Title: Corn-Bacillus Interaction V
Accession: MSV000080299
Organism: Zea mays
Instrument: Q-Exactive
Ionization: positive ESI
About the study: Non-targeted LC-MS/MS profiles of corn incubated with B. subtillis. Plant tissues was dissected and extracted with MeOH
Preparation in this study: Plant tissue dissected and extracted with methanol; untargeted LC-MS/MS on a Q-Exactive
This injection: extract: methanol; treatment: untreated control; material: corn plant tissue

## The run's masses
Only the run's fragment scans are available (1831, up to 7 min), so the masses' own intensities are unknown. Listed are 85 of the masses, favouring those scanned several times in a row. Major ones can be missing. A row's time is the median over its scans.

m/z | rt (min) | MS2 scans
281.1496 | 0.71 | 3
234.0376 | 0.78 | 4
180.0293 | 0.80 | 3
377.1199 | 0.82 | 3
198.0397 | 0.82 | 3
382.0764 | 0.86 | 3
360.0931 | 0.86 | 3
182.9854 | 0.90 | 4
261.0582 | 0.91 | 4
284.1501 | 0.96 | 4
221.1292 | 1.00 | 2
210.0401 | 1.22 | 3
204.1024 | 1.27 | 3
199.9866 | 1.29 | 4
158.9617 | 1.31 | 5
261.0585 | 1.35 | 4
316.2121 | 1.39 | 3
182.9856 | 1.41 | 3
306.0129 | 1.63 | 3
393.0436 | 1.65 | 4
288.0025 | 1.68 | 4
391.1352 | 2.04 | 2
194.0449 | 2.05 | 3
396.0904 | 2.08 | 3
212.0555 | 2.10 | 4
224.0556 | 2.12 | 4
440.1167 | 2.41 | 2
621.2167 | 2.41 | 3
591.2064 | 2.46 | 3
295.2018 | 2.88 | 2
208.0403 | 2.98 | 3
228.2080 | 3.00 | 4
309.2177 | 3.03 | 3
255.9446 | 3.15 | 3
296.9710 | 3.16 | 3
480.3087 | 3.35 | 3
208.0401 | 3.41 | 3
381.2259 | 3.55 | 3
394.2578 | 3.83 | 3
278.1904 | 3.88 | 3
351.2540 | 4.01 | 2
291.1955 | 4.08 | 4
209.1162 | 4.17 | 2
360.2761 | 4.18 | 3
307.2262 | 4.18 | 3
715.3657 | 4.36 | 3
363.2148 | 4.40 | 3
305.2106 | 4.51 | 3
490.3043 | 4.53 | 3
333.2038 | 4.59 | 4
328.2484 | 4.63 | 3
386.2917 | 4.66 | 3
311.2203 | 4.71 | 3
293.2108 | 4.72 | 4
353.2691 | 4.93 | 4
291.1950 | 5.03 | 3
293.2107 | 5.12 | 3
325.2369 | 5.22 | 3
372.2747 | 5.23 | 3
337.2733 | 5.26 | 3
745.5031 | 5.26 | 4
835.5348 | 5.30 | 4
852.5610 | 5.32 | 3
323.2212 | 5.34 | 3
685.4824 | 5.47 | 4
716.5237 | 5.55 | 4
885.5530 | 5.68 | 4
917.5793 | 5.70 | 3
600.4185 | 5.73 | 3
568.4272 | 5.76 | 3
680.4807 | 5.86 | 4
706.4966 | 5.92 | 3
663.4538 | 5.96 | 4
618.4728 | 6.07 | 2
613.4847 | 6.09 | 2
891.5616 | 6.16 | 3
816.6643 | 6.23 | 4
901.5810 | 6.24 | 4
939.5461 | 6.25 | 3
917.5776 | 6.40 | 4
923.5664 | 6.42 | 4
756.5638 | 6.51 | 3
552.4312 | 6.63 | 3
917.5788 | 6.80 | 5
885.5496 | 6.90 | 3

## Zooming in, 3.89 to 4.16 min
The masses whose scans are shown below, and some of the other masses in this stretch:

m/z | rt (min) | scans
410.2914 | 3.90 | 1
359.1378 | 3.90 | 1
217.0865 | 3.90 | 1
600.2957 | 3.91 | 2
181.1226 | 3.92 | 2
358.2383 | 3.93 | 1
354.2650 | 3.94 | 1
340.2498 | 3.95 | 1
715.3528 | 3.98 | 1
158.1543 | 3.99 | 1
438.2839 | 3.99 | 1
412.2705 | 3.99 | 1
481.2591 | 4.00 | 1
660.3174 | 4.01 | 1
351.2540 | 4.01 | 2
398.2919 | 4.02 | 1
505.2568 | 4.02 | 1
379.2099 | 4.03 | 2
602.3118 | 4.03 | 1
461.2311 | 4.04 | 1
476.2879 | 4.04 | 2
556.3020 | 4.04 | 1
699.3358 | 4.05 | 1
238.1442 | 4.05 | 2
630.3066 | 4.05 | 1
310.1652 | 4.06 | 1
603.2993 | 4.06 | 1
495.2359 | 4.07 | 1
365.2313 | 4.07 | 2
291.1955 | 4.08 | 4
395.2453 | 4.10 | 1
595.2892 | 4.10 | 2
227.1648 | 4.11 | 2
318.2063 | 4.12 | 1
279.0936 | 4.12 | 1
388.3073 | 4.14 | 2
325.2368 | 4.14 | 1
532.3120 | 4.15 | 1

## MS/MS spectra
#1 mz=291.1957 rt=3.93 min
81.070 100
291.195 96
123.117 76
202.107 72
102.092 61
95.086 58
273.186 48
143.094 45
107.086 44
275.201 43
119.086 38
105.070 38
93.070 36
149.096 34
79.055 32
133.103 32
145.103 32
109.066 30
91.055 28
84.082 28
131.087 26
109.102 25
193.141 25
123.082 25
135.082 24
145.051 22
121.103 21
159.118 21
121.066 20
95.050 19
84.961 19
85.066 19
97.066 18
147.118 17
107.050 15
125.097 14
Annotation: Losses from the precursor: H2O to 273.186. Low-mass fragments fit 123.117 C9H15+, 119.086 C9H11+, 107.086 C8H11+, 95.086 C7H11+, 81.070 C6H9+.

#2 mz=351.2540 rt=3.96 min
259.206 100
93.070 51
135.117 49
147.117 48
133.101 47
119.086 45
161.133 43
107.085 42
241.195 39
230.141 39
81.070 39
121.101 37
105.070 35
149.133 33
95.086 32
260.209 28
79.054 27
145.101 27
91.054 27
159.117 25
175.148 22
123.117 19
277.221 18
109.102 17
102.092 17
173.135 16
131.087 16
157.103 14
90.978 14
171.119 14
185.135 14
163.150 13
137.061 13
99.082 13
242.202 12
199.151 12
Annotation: Low-mass fragments fit 147.117 C11H15+, 135.117 C10H15+, 133.101 C10H13+, 119.086 C9H11+, 93.070 C7H9+.

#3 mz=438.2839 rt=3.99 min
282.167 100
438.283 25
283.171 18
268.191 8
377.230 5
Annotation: C22H41NNaO6+; most likely C22H41NO6 as [M+Na]+. No structure assigned. This ion alone may not settle the call.

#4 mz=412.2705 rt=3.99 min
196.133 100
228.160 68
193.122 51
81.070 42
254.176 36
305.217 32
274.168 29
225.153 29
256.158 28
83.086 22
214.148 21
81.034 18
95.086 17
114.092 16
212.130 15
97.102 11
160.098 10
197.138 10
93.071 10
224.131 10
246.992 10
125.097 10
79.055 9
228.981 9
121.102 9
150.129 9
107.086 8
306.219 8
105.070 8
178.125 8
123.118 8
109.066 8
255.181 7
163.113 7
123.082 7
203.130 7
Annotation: Tentative composition C22H38NO6+.

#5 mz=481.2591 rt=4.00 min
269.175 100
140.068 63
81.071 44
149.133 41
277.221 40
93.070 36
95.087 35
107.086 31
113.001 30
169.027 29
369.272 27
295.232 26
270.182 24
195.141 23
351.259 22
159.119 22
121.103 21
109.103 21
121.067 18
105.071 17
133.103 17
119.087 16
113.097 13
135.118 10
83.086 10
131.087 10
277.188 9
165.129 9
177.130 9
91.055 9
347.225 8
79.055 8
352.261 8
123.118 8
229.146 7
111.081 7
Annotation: Low-mass fragments fit 149.133 C11H17+, 107.086 C8H11+, 95.087 C7H11+, 93.070 C7H9+, 81.071 C6H9+.

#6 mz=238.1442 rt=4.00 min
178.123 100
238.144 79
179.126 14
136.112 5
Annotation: Losses from the precursor: C2H4O2 to 178.123. C13H20NO3+; most likely C13H19NO3 as [M+H]+. No structure assigned.

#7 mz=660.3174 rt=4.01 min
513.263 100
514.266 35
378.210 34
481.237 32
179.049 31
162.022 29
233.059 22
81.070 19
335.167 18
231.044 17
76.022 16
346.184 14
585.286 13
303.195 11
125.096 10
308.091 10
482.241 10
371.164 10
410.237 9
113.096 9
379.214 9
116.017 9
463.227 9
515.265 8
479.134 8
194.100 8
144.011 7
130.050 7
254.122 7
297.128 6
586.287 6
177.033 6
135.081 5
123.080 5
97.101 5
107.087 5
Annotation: Losses from the precursor: C2H5NO2 to 585.286. Low-mass fragments fit 130.050 C5H8NO3+, 97.101 C7H13+, 81.070 C6H9+.

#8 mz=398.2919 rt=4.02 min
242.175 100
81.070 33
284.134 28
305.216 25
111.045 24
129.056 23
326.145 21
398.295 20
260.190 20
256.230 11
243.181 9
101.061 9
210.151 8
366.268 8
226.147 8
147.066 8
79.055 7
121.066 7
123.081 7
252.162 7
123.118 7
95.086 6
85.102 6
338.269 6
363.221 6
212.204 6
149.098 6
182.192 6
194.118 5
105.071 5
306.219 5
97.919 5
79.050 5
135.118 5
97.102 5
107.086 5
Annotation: Assigned product ions: 242.175 C13H24NO3+, 147.066 C6H11O4+, 111.045 C6H7O2+, 101.061 C5H9O2+, 81.070 C6H9+, 79.055 C6H7+. Tentative composition C22H40NO5+.

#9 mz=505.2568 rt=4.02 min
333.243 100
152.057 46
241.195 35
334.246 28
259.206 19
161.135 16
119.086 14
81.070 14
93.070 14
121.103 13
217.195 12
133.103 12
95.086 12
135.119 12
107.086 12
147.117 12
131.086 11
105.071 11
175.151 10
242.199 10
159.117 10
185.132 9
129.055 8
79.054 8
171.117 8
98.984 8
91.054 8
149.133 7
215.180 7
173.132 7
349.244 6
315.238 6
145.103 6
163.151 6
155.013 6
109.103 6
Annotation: Probably LPG 18:4, C24H41O9P, as [M+H]+.

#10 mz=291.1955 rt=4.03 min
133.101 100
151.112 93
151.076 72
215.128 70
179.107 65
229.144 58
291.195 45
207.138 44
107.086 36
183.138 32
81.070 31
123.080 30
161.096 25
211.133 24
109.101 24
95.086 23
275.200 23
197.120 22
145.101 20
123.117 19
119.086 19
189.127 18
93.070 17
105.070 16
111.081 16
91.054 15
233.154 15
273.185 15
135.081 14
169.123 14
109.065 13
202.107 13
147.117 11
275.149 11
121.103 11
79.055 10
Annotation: Peaks explained: 179.107 C11H15O2+, 151.112 C10H15O+, 151.076 C9H11O2+, 133.101 C10H13+. Ion formula C18H27O3+; adduct and structure open.

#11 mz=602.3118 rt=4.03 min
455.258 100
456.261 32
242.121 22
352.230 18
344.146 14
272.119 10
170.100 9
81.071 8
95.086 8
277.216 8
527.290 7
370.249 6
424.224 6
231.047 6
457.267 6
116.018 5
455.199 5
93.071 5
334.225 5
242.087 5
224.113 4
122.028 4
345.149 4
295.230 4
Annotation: Tentative composition C28H48N3O9S+. This spectrum alone may not be enough to confirm it.

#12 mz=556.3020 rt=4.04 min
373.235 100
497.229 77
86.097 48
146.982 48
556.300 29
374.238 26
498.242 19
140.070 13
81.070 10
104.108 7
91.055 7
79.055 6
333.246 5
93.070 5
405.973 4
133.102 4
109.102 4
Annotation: Losses from the precursor: C3H9N to 497.229. Assigned product ions: 497.229 C23H39NaO8P+, 146.982 C2H5NaO4P+, 140.070 C7H10NO2+, 86.097 C5H12N+. Probably PC 18:2, C26H48NO8P, as [M+Na]+.

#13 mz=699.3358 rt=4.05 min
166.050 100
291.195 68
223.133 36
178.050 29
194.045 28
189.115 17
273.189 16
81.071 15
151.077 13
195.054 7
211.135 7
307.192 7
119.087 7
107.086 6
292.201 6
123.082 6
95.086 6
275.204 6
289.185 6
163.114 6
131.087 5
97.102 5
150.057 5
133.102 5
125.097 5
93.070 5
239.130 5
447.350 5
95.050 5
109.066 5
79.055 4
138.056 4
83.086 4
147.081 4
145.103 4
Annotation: Low-mass fragments fit 123.082 C8H11O+, 119.087 C9H11+, 107.086 C8H11+, 95.086 C7H11+, 81.071 C6H9+.

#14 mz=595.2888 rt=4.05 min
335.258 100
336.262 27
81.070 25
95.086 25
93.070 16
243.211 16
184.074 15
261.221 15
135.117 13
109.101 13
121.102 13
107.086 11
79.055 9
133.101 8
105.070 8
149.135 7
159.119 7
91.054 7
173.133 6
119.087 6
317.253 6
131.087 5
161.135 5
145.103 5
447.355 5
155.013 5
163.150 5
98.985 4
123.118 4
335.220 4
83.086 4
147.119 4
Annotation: Probably LPI 18:3, C27H47O12P, as [M+H]+.

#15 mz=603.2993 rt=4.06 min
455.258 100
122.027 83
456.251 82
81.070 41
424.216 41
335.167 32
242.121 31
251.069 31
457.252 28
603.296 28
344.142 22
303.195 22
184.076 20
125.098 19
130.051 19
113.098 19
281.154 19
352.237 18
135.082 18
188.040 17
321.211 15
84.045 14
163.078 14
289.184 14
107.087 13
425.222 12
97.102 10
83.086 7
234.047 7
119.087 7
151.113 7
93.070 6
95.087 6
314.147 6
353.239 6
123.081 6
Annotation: Low-mass fragments fit 107.087 C8H11+, 97.102 C7H13+, 84.045 C4H6NO+, 83.086 C6H11+, 81.070 C6H9+.

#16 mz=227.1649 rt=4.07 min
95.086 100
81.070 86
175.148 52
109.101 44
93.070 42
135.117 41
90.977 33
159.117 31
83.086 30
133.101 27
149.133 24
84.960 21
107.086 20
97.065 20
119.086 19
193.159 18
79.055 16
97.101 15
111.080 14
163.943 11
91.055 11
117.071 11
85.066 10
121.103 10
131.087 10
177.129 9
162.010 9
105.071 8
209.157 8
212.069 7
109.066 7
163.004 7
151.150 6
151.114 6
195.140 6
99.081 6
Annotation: Ion formula C13H23O3+; adduct and structure open.

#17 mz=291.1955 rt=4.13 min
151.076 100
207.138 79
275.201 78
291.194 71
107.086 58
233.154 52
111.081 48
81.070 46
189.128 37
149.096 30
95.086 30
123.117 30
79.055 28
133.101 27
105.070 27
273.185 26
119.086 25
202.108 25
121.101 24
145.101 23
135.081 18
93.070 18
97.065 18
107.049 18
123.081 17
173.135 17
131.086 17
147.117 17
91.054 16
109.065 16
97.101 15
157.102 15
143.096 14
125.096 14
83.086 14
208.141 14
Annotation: Ion formula C18H27O3+; adduct and structure open.

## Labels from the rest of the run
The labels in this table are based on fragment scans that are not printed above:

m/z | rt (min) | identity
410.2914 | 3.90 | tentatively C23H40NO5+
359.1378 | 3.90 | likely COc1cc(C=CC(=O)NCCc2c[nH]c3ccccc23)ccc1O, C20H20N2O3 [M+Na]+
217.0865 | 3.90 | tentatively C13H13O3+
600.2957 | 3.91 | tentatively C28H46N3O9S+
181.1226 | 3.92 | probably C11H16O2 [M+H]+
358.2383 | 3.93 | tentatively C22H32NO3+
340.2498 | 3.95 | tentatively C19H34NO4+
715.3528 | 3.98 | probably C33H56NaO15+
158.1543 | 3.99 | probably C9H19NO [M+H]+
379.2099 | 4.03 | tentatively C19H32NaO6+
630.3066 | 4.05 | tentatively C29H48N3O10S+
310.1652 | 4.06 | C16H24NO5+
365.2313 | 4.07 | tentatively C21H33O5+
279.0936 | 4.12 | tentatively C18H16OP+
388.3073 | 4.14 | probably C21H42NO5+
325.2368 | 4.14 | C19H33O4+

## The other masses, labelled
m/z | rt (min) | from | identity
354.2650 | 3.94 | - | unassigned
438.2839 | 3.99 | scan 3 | probably C22H41NO6 [M+Na]+
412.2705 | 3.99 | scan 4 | tentatively C22H38NO6+
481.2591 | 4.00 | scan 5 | unassigned
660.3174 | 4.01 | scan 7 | unassigned
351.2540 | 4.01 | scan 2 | unassigned
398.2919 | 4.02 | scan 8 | tentatively C22H40NO5+
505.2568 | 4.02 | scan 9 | likely LPG 18:4, C24H41O9P [M+H]+
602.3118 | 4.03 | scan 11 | tentatively C28H48N3O9S+
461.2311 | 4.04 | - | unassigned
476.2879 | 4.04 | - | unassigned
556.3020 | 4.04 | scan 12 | likely PC 18:2, C26H48NO8P [M+Na]+
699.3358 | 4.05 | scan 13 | unassigned
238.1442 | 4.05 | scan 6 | probably C13H19NO3 [M+H]+
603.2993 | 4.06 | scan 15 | unassigned
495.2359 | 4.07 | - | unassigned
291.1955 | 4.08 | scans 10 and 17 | C18H27O3+
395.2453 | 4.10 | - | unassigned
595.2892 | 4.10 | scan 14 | likely LPI 18:3, C27H47O12P [M+H]+
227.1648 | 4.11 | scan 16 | C13H23O3+
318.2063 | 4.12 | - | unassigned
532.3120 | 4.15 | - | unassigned